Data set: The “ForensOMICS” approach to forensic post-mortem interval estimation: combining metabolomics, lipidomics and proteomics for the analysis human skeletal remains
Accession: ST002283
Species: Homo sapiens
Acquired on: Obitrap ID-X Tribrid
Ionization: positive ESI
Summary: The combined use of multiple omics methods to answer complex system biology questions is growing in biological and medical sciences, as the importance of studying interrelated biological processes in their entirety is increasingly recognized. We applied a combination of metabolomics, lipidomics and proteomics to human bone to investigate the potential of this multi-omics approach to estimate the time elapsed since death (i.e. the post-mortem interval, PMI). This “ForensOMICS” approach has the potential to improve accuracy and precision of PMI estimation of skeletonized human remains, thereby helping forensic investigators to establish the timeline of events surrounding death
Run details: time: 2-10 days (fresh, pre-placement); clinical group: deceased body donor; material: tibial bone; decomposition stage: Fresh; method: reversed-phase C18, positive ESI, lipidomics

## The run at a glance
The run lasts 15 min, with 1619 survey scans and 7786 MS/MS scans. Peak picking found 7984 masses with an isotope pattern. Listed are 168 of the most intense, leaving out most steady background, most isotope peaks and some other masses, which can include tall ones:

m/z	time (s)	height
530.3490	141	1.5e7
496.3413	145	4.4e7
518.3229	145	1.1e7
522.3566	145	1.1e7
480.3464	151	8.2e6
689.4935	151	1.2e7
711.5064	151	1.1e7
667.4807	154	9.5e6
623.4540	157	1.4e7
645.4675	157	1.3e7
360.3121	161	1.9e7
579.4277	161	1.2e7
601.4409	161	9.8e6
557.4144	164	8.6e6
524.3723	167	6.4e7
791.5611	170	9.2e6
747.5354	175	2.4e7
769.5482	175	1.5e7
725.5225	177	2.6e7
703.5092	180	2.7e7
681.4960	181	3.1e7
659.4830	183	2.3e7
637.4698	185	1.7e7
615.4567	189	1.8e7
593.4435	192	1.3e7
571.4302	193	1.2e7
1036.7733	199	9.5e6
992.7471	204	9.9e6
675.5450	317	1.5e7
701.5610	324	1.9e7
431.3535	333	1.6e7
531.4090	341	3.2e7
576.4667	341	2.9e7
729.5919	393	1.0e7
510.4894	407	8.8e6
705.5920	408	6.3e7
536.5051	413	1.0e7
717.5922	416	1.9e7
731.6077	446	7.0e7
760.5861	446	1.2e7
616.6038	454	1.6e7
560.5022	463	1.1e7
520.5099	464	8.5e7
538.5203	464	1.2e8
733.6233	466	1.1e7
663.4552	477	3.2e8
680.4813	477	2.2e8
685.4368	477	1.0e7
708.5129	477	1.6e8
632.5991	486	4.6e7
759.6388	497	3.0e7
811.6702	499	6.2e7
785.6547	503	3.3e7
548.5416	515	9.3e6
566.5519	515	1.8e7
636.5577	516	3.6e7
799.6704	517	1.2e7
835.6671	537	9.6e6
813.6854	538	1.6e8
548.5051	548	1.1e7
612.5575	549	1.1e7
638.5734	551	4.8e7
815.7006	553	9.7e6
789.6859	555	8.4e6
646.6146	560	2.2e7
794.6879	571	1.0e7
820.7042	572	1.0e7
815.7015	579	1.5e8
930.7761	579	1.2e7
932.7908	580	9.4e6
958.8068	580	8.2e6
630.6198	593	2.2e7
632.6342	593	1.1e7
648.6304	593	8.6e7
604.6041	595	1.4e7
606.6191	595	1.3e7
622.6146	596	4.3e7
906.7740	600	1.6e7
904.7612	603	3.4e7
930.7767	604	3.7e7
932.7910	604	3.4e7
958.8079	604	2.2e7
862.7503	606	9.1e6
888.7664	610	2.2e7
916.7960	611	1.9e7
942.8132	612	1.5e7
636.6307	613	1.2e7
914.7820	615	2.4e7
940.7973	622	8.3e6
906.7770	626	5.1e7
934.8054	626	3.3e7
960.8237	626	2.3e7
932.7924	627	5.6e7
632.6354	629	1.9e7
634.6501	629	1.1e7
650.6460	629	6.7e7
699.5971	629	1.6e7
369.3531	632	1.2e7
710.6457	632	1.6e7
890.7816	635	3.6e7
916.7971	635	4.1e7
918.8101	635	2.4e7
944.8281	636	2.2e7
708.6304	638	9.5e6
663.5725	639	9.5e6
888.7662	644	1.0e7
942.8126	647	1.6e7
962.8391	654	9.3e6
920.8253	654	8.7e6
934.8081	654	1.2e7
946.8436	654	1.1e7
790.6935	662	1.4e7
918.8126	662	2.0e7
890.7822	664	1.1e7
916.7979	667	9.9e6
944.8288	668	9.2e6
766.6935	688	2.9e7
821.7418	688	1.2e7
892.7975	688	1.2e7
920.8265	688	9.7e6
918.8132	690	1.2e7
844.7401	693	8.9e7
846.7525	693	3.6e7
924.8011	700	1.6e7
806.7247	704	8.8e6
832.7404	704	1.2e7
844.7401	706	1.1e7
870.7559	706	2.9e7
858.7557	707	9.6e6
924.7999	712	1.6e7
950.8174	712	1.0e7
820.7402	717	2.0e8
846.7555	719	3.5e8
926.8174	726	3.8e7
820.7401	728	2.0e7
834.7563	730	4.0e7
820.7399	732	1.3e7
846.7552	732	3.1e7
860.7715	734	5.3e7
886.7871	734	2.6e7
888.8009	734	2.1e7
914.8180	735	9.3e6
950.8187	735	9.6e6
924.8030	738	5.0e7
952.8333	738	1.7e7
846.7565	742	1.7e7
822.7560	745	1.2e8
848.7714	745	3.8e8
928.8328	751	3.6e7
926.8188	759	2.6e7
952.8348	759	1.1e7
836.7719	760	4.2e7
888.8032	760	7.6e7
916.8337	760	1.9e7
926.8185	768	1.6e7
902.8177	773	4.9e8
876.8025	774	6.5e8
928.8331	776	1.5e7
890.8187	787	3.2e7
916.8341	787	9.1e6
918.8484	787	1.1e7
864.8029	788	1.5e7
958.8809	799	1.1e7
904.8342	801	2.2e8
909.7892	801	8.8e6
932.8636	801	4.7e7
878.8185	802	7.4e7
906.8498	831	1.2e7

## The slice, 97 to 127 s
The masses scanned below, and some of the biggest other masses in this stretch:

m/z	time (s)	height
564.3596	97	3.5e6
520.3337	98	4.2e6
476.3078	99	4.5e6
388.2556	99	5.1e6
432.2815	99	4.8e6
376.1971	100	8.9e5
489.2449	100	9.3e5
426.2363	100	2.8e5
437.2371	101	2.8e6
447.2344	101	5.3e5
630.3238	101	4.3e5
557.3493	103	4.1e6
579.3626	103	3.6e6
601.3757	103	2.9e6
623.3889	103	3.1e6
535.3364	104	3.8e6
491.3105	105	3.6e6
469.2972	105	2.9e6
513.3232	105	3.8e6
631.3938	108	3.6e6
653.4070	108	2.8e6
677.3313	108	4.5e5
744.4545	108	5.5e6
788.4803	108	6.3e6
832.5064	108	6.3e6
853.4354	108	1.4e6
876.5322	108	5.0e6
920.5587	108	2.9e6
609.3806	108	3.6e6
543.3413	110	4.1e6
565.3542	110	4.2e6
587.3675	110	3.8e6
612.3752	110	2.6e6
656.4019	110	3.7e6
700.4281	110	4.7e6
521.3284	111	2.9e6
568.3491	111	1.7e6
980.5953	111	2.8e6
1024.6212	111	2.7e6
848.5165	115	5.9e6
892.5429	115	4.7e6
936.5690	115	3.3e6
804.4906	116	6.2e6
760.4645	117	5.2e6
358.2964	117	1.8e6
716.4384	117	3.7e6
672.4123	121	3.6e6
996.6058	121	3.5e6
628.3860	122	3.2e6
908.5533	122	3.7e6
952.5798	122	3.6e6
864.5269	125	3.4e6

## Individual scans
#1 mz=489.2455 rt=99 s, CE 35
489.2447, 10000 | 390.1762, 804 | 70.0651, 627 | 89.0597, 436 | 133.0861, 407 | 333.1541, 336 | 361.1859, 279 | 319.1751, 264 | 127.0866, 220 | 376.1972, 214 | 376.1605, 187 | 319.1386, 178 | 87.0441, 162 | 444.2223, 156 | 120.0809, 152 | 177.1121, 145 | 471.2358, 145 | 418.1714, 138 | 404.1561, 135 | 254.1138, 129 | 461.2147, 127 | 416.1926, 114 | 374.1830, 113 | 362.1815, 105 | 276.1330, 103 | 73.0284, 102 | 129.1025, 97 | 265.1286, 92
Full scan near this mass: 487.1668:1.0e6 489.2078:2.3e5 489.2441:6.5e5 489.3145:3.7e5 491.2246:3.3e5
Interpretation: Losses from the precursor: C2H4 to 461.2147, CH3NO to 444.2223. Fragments with one fitting formula: 129.1025 C6H13N2O+, 127.0866 C6H11N2O+, 120.0809 C8H10N+, 89.0597 C4H9O2+, 87.0441 C4H7O2+, 73.0284 C3H5O2+, 70.0651 C4H8N+. Commonly read as 120.0809 (phenylalanine immonium), 89.0597 (polyethylene glycol unit), 70.0651 (proline immonium), though other structures fit.

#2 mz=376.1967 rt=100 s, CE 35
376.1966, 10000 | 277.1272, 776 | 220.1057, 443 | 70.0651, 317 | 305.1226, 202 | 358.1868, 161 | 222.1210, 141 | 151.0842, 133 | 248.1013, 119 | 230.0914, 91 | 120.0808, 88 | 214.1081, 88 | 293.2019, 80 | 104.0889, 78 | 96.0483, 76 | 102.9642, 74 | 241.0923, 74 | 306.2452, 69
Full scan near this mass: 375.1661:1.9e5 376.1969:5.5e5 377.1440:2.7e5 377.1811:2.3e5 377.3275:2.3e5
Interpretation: Losses from the precursor: H2O to 358.1868. Fragments with one fitting formula: 120.0808 C8H10N+, 70.0651 C4H8N+. Commonly read as 70.0651 (proline immonium), though other structures fit.

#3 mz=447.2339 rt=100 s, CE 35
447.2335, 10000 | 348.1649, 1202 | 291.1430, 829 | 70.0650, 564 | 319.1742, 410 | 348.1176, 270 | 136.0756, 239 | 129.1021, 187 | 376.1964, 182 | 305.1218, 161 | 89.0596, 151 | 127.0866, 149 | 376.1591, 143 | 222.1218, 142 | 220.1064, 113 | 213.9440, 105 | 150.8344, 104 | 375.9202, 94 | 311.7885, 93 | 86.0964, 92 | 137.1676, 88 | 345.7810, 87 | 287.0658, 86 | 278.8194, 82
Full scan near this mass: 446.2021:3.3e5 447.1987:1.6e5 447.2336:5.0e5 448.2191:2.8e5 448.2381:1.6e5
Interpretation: Candidate ion formulas, none certain: C19H32N6NaO5+, score 0.73. The first would be C19H32N6O5 as [M+Na]+. If C19H32N6NaO5+: fragments: 376.1964 C16H27N5NaO4+, 376.1591 C15H23N5NaO5+, 348.1649 C14H23N5NaO4+, 319.1742 C14H24N4NaO3+, 305.1218 C12H18N4NaO4+, 291.1430 C12H20N4NaO3+, 222.1218 C9H17N3NaO2+, 220.1064 C9H15N3NaO2+, 136.0756 C8H10NO+, 129.1021 C6H13N2O+, 127.0866 C6H11N2O+, 86.0964 C5H12N+, 70.0650 C4H8N+.

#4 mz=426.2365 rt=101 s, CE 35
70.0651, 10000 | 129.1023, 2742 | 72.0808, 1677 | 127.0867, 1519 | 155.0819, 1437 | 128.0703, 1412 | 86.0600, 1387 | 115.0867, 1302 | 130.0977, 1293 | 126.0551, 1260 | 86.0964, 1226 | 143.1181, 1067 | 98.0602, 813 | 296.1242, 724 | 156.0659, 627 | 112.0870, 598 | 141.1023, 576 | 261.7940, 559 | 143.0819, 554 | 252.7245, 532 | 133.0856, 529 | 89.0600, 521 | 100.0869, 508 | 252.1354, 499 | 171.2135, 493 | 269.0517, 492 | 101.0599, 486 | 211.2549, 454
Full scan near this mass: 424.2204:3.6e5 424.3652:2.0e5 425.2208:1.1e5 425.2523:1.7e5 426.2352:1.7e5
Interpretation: Fragments with one fitting formula: 156.0659 C7H10NO3+, 155.0819 C7H11N2O2+, 143.1181 C7H15N2O+, 143.0819 C6H11N2O2+, 141.1023 C7H13N2O+, 130.0977 C5H12N3O+, 129.1023 C6H13N2O+, 128.0703 C6H10NO2+, 127.0867 C6H11N2O+, 126.0551 C6H8NO2+, 115.0867 C5H11N2O+, 112.0870 C5H10N3+, 100.0869 C4H10N3+, 98.0602 C5H8NO+, 89.0600 C4H9O2+, 86.0964 C5H12N+, 86.0600 C4H8NO+, 72.0808 C4H10N+, 70.0651 C4H8N+. Commonly read as 70.0651 (proline immonium), though other structures fit.

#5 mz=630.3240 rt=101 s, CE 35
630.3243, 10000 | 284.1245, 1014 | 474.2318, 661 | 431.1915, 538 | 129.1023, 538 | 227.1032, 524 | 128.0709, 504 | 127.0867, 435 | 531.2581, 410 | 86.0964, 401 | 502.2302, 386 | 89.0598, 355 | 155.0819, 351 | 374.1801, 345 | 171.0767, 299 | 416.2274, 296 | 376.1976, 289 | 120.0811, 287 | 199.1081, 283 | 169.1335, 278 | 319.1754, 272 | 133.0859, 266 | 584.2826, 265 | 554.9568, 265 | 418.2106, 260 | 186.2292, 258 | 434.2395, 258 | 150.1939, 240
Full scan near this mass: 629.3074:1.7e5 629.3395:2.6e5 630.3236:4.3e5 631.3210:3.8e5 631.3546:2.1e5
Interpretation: Losses from the precursor: C2H6O to 584.2826. Fragments with one fitting formula: 171.0767 C7H11N2O3+, 169.1335 C9H17N2O+, 155.0819 C7H11N2O2+, 129.1023 C6H13N2O+, 128.0709 C6H10NO2+, 127.0867 C6H11N2O+, 120.0811 C8H10N+, 89.0598 C4H9O2+, 86.0964 C5H12N+. Commonly read as 120.0811 (phenylalanine immonium), 89.0598 (polyethylene glycol unit), 86.0964 (leucine or isoleucine immonium), though other structures fit.

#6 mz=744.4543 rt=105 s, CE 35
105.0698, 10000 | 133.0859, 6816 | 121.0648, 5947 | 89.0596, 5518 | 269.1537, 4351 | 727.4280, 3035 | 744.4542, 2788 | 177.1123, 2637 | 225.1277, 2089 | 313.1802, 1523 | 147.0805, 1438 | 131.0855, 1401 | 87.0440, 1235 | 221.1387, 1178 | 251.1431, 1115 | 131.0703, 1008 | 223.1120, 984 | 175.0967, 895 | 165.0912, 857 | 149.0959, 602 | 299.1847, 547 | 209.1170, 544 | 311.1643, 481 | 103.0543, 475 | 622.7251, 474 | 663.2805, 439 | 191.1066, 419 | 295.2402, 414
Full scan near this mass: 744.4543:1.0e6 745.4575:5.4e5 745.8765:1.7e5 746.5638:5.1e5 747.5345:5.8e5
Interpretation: Ion C38H66NO13+, likely [M+NH4]+ of C38H62O13; structure open.
Peak formulas, by exact mass:
  744.4542 = precursor
  727.4280 = C38H63O13+ (loss of NH3)
  313.1802 = C20H25O3+
  311.1643 = C20H23O3+
  299.1847 = C16H27O5+
  269.1537 = C18H21O2+
  251.1431 = C18H19O+
  225.1277 = C16H17O+
  223.1120 = C16H15O+
  221.1387 = C10H21O5+
  209.1170 = C12H17O3+
  191.1066 = C12H15O2+
  177.1123 = C8H17O4+
  175.0967 = C8H15O4+
  165.0912 = C10H13O2+
  149.0959 = C10H13O+
  147.0805 = C10H11O+
  131.0855 = C10H11+
  131.0703 = C6H11O3+
  121.0648 = C8H9O+
  105.0698 = C8H9+
  103.0543 = C8H7+
  89.0596 = C4H9O2+
  87.0440 = C4H7O2+

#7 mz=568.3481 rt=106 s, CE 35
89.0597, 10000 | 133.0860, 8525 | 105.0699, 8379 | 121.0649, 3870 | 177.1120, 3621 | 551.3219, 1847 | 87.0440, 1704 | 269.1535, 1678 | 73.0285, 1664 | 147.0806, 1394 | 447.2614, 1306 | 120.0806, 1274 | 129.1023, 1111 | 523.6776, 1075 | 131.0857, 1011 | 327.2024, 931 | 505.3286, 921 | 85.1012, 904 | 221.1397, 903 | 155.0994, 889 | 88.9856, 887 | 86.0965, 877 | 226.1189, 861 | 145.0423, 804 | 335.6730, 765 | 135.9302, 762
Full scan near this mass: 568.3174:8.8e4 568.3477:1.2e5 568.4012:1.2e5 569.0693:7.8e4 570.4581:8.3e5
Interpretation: Ion C30H50NO9+, likely [M+NH4]+ of C30H46O9; structure open.
Peak formulas, by exact mass:
  551.3219 = C30H47O9+ (loss of NH3)
  447.2614 = C25H37NO6+•
  327.2024 = C14H31O8+
  269.1535 = C18H21O2+
  177.1120 = C8H17O4+
  147.0806 = C10H11O+
  131.0857 = C10H11+
  121.0649 = C8H9O+
  105.0699 = C8H9+
  89.0597 = C4H9O2+
  87.0440 = C4H7O2+
  85.1012 = C6H13+
  73.0285 = C3H5O2+
Possible structures for C30H46O9 [M+NH4]+ (probability):
  CC(c1ccccc1)c1ccc(OCCOCCOCCOCCOCCOCCOCCOCCO)cc1 (in silico) 17%
  none of these 83%

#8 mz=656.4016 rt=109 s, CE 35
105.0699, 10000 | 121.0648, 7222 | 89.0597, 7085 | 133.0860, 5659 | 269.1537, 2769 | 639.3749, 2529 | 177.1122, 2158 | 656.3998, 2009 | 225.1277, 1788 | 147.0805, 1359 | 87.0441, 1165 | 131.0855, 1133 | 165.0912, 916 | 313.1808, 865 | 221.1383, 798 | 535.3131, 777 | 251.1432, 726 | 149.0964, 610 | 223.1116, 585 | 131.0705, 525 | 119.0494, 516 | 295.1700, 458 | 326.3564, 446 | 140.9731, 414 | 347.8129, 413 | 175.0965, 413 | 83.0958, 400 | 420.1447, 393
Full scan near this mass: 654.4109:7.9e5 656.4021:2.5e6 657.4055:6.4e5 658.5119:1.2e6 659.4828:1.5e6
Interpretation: Ion C34H58NO11+, likely [M+NH4]+ of C34H54O11; structure open.
Peak formulas, by exact mass:
  656.3998 = precursor
  639.3749 = C34H55O11+ (loss of NH3)
  535.3131 = C26H47O11+
  313.1808 = C20H25O3+
  295.1700 = C20H23O2+
  269.1537 = C18H21O2+
  251.1432 = C18H19O+
  225.1277 = C16H17O+
  223.1116 = C16H15O+
  221.1383 = C10H21O5+
  177.1122 = C8H17O4+
  175.0965 = C8H15O4+
  165.0912 = C10H13O2+
  149.0964 = C10H13O+
  147.0805 = C10H11O+
  131.0855 = C10H11+
  131.0705 = C6H11O3+
  121.0648 = C8H9O+
  119.0494 = C8H7O+
  105.0699 = C8H9+
  89.0597 = C4H9O2+
  87.0441 = C4H7O2+
Possible structures for C34H54O11 [M+NH4]+ (probability):
  CC(c1ccccc1)c1ccc(OCCOCCOCCOCCOCCOCCOCCOCCOCCOCCO)cc1 (in silico) 8%
  CC(c1ccccc1)c1ccccc1OCCOCCOCCOCCOCCOCCOCCOCCOCCOCCO (in silico) 3%
  none of these 89%

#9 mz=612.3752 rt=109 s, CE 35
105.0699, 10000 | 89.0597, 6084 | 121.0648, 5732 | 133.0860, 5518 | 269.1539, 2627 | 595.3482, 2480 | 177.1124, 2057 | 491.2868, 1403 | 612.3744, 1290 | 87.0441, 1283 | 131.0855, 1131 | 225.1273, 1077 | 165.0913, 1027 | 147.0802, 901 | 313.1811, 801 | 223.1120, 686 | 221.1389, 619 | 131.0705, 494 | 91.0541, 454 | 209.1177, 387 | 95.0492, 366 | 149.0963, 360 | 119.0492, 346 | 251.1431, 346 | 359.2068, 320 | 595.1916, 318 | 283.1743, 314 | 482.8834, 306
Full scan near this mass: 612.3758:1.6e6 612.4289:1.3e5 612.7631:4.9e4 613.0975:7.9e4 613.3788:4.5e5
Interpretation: Ion C32H54NO10+, likely [M+NH4]+ of C32H50O10; structure open.
Peak formulas, by exact mass:
  612.3744 = precursor
  595.3482 = C32H51O10+ (loss of NH3)
  491.2868 = C24H43O10+
  313.1811 = C20H25O3+
  269.1539 = C18H21O2+
  225.1273 = C16H17O+
  223.1120 = C16H15O+
  221.1389 = C10H21O5+
  177.1124 = C8H17O4+
  165.0913 = C10H13O2+
  147.0802 = C10H11O+
  131.0855 = C10H11+
  131.0705 = C6H11O3+
  121.0648 = C8H9O+
  105.0699 = C8H9+
  91.0541 = C7H7+
  89.0597 = C4H9O2+
  87.0441 = C4H7O2+
Possible structures for C32H50O10 [M+NH4]+ (probability):
  CC(c1ccccc1)c1ccc(OCCOCCOCCOCCOCCOCCOCCOCCOCCO)cc1 (in silico) 9%
  OCCOCCOCCOCCOCCOCCOCCOCCOCCOc1ccccc1CCc1ccccc1 (in silico) 3%
  none of these 88%

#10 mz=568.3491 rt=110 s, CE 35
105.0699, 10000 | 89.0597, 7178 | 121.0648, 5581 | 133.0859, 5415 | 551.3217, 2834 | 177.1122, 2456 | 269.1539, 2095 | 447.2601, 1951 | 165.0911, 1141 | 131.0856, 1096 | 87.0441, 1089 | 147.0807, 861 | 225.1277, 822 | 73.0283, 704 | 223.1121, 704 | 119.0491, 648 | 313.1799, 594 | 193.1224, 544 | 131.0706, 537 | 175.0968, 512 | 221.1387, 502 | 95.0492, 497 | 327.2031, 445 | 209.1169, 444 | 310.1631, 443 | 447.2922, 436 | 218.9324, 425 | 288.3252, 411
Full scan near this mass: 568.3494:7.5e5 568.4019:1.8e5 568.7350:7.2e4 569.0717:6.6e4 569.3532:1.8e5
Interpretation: Ion C30H50NO9+, likely [M+NH4]+ of C30H46O9; structure open.
Peak formulas, by exact mass:
  551.3217 = C30H47O9+ (loss of NH3)
  447.2601 = C22H39O9+
  269.1539 = C18H21O2+
  225.1277 = C16H17O+
  223.1121 = C16H15O+
  221.1387 = C10H21O5+
  209.1169 = C12H17O3+
  193.1224 = C12H17O2+
  177.1122 = C8H17O4+
  175.0968 = C8H15O4+
  165.0911 = C10H13O2+
  147.0807 = C10H11O+
  131.0856 = C10H11+
  131.0706 = C6H11O3+
  121.0648 = C8H9O+
  119.0491 = C8H7O+
  105.0699 = C8H9+
  95.0492 = C6H7O+
  89.0597 = C4H9O2+
  87.0441 = C4H7O2+
  73.0283 = C3H5O2+
Possible structures for C30H46O9 [M+NH4]+ (probability):
  CC(c1ccccc1)c1ccc(OCCOCCOCCOCCOCCOCCOCCOCCO)cc1 (in silico) 10%
  none of these 90%

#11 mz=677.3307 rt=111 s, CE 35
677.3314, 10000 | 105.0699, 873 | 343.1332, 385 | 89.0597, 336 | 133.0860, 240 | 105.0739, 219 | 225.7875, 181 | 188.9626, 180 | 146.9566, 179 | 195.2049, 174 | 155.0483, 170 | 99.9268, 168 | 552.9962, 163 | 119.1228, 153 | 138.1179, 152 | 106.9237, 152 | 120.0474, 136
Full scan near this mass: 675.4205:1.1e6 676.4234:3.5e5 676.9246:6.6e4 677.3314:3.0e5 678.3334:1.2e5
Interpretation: Ion C34H54KO11+, likely [M+K]+ of C34H54O11; structure open. This ion alone may not settle the call.
Peak formulas, by exact mass:
  677.3314 = precursor
  343.1332 = C23H19O3+
  155.0483 = C11H7O+
  105.0699 = C8H9+
  89.0597 = C4H9O2+

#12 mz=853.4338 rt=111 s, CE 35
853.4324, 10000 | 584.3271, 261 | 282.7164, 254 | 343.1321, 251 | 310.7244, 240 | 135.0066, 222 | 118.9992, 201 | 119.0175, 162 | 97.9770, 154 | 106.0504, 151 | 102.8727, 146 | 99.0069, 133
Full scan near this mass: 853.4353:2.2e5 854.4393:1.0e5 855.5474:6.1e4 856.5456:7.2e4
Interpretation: Ion formula probably C42H70KO15+. This ion alone may not settle the call.

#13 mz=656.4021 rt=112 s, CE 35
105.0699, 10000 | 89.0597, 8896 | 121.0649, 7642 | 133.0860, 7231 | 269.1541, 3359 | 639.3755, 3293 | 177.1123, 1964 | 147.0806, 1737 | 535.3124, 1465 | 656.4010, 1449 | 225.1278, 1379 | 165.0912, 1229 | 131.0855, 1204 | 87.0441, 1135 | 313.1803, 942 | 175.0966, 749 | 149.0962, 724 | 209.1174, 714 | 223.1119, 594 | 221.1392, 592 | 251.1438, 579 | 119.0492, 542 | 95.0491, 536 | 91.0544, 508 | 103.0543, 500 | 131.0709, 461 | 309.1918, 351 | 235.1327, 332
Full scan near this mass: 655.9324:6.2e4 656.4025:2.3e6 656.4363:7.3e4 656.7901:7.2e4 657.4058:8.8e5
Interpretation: Ion C34H58NO11+, likely [M+NH4]+ of C34H54O11; structure open.
Peak formulas, by exact mass:
  656.4010 = precursor
  639.3755 = C34H55O11+ (loss of NH3)
  535.3124 = C26H47O11+
  313.1803 = C20H25O3+
  269.1541 = C18H21O2+
  251.1438 = C18H19O+
  225.1278 = C16H17O+
  223.1119 = C16H15O+
  221.1392 = C10H21O5+
  209.1174 = C12H17O3+
  177.1123 = C8H17O4+
  175.0966 = C8H15O4+
  165.0912 = C10H13O2+
  149.0962 = C10H13O+
  147.0806 = C10H11O+
  131.0855 = C10H11+
  131.0709 = C6H11O3+
  121.0649 = C8H9O+
  119.0492 = C8H7O+
  105.0699 = C8H9+
  103.0543 = C8H7+
  95.0491 = C6H7O+
  91.0544 = C7H7+
  89.0597 = C4H9O2+
  87.0441 = C4H7O2+
Possible structures for C34H54O11 [M+NH4]+ (probability):
  CC(c1ccccc1)c1ccc(OCCOCCOCCOCCOCCOCCOCCOCCOCCOCCO)cc1 (in silico) 8%
  CC(c1ccccc1)c1ccccc1OCCOCCOCCOCCOCCOCCOCCOCCOCCOCCO (in silico) 3%
  none of these 89%

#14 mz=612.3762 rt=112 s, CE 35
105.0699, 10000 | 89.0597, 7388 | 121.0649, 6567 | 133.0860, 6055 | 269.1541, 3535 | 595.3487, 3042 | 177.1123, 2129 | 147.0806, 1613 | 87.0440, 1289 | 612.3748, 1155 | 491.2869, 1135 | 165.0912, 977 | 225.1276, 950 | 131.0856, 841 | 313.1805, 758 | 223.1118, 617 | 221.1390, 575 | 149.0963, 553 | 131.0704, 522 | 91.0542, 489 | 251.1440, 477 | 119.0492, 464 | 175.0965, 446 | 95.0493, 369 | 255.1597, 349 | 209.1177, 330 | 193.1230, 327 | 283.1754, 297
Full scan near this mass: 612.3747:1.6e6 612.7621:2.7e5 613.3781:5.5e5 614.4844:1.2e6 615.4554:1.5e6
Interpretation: Ion C32H54NO10+, likely [M+NH4]+ of C32H50O10; structure open.
Peak formulas, by exact mass:
  612.3748 = precursor
  595.3487 = C32H51O10+ (loss of NH3)
  491.2869 = C24H43O10+
  313.1805 = C20H25O3+
  269.1541 = C18H21O2+
  251.1440 = C18H19O+
  225.1276 = C16H17O+
  223.1118 = C16H15O+
  221.1390 = C10H21O5+
  177.1123 = C8H17O4+
  175.0965 = C8H15O4+
  165.0912 = C10H13O2+
  149.0963 = C10H13O+
  147.0806 = C10H11O+
  131.0856 = C10H11+
  131.0704 = C6H11O3+
  121.0649 = C8H9O+
  119.0492 = C8H7O+
  105.0699 = C8H9+
  91.0542 = C7H7+
  89.0597 = C4H9O2+
  87.0440 = C4H7O2+
Possible structures for C32H50O10 [M+NH4]+ (probability):
  CC(c1ccccc1)c1ccc(OCCOCCOCCOCCOCCOCCOCCOCCOCCO)cc1 (in silico) 9%
  OCCOCCOCCOCCOCCOCCOCCOCCOCCOc1ccccc1CCc1ccccc1 (in silico) 3%
  none of these 88%

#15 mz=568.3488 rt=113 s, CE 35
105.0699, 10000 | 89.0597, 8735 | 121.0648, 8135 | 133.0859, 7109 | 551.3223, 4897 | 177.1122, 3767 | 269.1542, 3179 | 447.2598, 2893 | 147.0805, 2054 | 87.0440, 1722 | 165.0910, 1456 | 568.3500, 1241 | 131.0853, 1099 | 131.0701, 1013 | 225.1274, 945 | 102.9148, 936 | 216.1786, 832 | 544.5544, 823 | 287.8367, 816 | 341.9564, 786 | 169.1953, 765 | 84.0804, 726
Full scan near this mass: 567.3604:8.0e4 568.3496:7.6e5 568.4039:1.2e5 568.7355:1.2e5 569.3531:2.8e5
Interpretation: The ion is C30H50NO9+.
Peak formulas, by exact mass:
  568.3500 = precursor
  551.3223 = C30H47O9+ (loss of NH3)
  447.2598 = C22H39O9+
  269.1542 = C18H21O2+
  225.1274 = C16H17O+
  177.1122 = C8H17O4+
  169.1953 = C12H25+
  165.0910 = C10H13O2+
  147.0805 = C10H11O+
  131.0853 = C10H11+
  131.0701 = C6H11O3+
  121.0648 = C8H9O+
  105.0699 = C8H9+
  89.0597 = C4H9O2+
  87.0440 = C4H7O2+

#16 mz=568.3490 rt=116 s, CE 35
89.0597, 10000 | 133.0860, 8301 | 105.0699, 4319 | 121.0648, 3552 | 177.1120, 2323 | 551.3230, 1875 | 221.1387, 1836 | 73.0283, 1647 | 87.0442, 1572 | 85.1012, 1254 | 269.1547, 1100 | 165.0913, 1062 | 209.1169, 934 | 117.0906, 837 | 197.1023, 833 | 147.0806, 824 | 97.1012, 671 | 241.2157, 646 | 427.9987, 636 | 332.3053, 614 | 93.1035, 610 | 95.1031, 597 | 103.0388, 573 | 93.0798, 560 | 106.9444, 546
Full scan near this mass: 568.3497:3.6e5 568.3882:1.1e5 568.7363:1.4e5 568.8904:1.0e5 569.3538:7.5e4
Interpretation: Ion C30H50NO9+, likely [M+NH4]+ of C30H46O9; structure open.
Peak formulas, by exact mass:
  551.3230 = C30H47O9+ (loss of NH3)
  269.1547 = C18H21O2+
  241.2157 = C15H29O2+
  221.1387 = C10H21O5+
  209.1169 = C12H17O3+
  197.1023 = C7H17O6+
  177.1120 = C8H17O4+
  165.0913 = C10H13O2+
  147.0806 = C10H11O+
  121.0648 = C8H9O+
  117.0906 = C6H13O2+
  105.0699 = C8H9+
  103.0388 = C4H7O3+
  97.1012 = C7H13+
  89.0597 = C4H9O2+
  87.0442 = C4H7O2+
  85.1012 = C6H13+
  73.0283 = C3H5O2+
Possible structures for C30H46O9 [M+NH4]+ (probability):
  CC(c1ccccc1)c1ccc(OCCOCCOCCOCCOCCOCCOCCOCCO)cc1 (in silico) 17%
  none of these 83%

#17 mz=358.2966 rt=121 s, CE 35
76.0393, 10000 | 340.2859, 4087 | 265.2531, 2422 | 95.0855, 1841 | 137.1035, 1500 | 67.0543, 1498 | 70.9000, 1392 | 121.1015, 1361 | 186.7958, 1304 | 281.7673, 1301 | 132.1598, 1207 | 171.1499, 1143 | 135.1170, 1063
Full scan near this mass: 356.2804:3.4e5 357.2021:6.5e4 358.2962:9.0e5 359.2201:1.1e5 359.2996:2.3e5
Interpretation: The ion is C20H40NO4+. Class: Carboxylic acids and derivatives.
Peak formulas, by exact mass:
  340.2859 = C20H38NO3+ (loss of H2O)
  265.2531 = C18H33O+ (loss of C2H7NO3)
  135.1170 = C10H15+
  121.1015 = C9H13+
  95.0855 = C7H11+
  76.0393 = C2H6NO2+
  67.0543 = C5H7+

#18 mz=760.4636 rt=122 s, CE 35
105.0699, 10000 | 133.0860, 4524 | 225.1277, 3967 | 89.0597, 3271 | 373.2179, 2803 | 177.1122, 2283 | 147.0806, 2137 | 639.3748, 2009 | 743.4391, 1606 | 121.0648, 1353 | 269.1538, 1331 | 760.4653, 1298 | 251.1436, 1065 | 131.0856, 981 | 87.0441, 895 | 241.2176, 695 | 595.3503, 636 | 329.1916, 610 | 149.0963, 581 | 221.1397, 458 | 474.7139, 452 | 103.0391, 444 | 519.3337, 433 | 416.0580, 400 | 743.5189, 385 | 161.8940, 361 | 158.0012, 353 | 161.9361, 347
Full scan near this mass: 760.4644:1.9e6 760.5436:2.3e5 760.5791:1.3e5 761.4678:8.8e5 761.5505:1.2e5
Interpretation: Fragments with one fitting formula: 149.0963 C10H13O+, 131.0856 C10H11+, 121.0648 C8H9O+, 105.0699 C8H9+, 89.0597 C4H9O2+, 87.0441 C4H7O2+. Commonly read as 89.0597 (polyethylene glycol unit), though other structures fit.

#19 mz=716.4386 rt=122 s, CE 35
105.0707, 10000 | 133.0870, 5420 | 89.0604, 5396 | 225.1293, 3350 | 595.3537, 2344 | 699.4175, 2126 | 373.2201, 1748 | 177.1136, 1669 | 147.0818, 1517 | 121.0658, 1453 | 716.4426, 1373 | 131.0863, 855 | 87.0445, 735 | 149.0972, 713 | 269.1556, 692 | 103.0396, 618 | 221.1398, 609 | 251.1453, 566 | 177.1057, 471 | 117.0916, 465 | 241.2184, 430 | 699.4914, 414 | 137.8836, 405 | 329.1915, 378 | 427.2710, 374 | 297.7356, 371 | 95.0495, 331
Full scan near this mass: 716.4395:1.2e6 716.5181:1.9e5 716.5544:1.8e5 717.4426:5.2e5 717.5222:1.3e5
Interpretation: Fragments with one fitting formula: 103.0396 C4H7O3+, 89.0604 C4H9O2+, 87.0445 C4H7O2+. Commonly read as 89.0604 (polyethylene glycol unit), though other structures fit.

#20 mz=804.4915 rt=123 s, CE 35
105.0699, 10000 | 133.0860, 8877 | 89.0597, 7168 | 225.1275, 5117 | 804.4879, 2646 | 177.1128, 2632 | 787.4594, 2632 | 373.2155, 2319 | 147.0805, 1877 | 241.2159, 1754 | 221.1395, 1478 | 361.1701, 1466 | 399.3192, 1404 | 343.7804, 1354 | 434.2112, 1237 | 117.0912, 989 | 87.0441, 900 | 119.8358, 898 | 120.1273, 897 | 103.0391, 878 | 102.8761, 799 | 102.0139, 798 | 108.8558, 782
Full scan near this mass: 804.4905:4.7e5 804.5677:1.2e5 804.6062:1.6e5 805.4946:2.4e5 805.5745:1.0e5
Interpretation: Ion C44H70NO12+, likely [M+NH4]+ of C44H66O12; structure open.
Peak formulas, by exact mass:
  804.4879 = precursor
  434.2112 = C30H28NO2+
  373.2155 = C26H29O2+
  361.1701 = C13H29O11+
  241.2159 = C15H29O2+
  225.1275 = C16H17O+
  147.0805 = C10H11O+
  117.0912 = C6H13O2+
  105.0699 = C8H9+
  103.0391 = C4H7O3+
  87.0441 = C4H7O2+

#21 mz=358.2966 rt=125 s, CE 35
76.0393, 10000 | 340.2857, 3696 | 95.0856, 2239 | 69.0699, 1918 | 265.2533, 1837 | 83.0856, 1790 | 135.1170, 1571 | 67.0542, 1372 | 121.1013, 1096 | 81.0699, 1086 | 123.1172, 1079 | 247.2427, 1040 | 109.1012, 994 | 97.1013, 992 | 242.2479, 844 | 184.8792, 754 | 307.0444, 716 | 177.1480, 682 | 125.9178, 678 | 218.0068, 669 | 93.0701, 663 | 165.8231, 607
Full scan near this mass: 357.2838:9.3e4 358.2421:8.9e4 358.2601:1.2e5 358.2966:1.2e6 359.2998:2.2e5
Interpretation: The ion is C20H40NO4+. Class: Carboxylic acids and derivatives.
Peak formulas, by exact mass:
  340.2857 = C20H38NO3+ (loss of H2O)
  265.2533 = C18H33O+ (loss of C2H7NO3)
  247.2427 = C18H31+
  242.2479 = C15H32NO+
  177.1480 = C9H21O3+
  135.1170 = C10H15+
  123.1172 = C9H15+
  121.1013 = C9H13+
  109.1012 = C8H13+
  97.1013 = C7H13+
  95.0856 = C7H11+
  93.0701 = C7H9+
  83.0856 = C6H11+
  81.0699 = C6H9+
  76.0393 = C2H6NO2+
  69.0699 = C5H9+
  67.0542 = C5H7+

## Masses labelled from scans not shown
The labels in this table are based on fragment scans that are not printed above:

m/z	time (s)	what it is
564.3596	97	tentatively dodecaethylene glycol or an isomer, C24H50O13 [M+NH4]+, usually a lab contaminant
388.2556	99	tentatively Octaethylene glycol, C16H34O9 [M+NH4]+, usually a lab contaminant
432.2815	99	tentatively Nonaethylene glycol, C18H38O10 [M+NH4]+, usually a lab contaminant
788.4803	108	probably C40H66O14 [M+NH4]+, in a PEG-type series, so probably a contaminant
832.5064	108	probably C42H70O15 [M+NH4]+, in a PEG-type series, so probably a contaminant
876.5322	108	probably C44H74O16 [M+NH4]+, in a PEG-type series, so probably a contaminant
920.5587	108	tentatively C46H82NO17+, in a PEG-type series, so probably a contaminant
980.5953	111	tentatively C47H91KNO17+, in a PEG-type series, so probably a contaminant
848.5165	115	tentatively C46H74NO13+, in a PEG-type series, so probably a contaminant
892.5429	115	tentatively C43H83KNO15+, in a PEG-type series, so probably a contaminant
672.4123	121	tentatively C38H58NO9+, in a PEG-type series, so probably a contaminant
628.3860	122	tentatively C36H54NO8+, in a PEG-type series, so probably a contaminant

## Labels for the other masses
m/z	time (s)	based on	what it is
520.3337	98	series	likely an ethoxylated polymer, one of a series 44.026 Da apart in neutral mass
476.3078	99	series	likely an ethoxylated polymer, one of a series 44.026 Da apart in neutral mass
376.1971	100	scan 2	unknown
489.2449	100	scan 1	unknown
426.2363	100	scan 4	unknown
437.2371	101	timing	probably [M+Na]+ of the molecule that gives 432.2815 (tentatively Nonaethylene glycol), usually a lab contaminant
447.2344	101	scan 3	unknown
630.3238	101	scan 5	unknown
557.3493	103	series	likely an ethoxylated polymer, one of a series 44.026 Da apart in neutral mass
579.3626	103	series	likely an ethoxylated polymer, one of a series 44.026 Da apart in neutral mass
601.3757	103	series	likely an ethoxylated polymer, one of a series 44.026 Da apart in neutral mass
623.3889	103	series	likely an ethoxylated polymer, one of a series 44.026 Da apart in neutral mass
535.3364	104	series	likely an ethoxylated polymer, one of a series 44.026 Da apart in neutral mass
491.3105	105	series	likely an ethoxylated polymer, one of a series 44.026 Da apart in neutral mass
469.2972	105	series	likely an ethoxylated polymer, one of a series 44.026 Da apart in neutral mass
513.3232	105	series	likely an ethoxylated polymer, one of a series 44.026 Da apart in neutral mass
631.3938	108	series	likely an ethoxylated polymer, one of a series 44.026 Da apart in neutral mass
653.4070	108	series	likely an ethoxylated polymer, one of a series 44.026 Da apart in neutral mass
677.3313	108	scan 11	probably C34H54O11 [M+K]+
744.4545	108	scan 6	probably C38H62O13 [M+NH4]+, in a PEG-type series, so probably a contaminant
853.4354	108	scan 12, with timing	probably [M+K]+ of the molecule that gives 832.5064 (C42H70O15), in a PEG-type series, so probably a contaminant
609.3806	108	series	likely an ethoxylated polymer, one of a series 44.026 Da apart in neutral mass
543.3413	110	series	likely an ethoxylated polymer, one of a series 44.026 Da apart in neutral mass
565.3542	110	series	likely an ethoxylated polymer, one of a series 44.026 Da apart in neutral mass
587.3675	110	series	likely an ethoxylated polymer, one of a series 44.026 Da apart in neutral mass
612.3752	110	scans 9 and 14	probably C32H50O10 [M+NH4]+, in a PEG-type series, so probably a contaminant
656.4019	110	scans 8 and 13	probably C34H54O11 [M+NH4]+, in a PEG-type series, so probably a contaminant
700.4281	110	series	likely an ethoxylated polymer, one of a series 44.026 Da apart in neutral mass
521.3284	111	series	likely an ethoxylated polymer, one of a series 44.026 Da apart in neutral mass
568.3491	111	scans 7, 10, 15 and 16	probably C30H46O9 [M+NH4]+, in a PEG-type series, so probably a contaminant
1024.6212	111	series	likely an ethoxylated polymer, one of a series 44.026 Da apart in neutral mass
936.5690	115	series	likely an ethoxylated polymer, one of a series 44.026 Da apart in neutral mass
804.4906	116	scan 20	probably C44H66O12 [M+NH4]+, in a PEG-type series, so probably a contaminant
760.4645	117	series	likely an ethoxylated polymer, one of a series 44.026 Da apart in neutral mass
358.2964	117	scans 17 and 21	C20H40NO4+
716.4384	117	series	likely an ethoxylated polymer, one of a series 44.026 Da apart in neutral mass
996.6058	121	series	likely an ethoxylated polymer, one of a series 44.026 Da apart in neutral mass
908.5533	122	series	likely an ethoxylated polymer, one of a series 44.026 Da apart in neutral mass
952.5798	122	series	likely an ethoxylated polymer, one of a series 44.026 Da apart in neutral mass
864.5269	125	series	likely an ethoxylated polymer, one of a series 44.026 Da apart in neutral mass

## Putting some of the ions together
- At 99 s, 2 masses probably come from one molecule, tentatively Nonaethylene glycol (C18H38O10), usually a lab contaminant: 432.2815 [M+NH4]+ and 437.2371 [M+Na]+.
- At 108 s, 2 masses probably come from one molecule, C42H70O15, in a PEG-type series, so probably a contaminant: 832.5064 [M+NH4]+ and 853.4354 [M+K]+.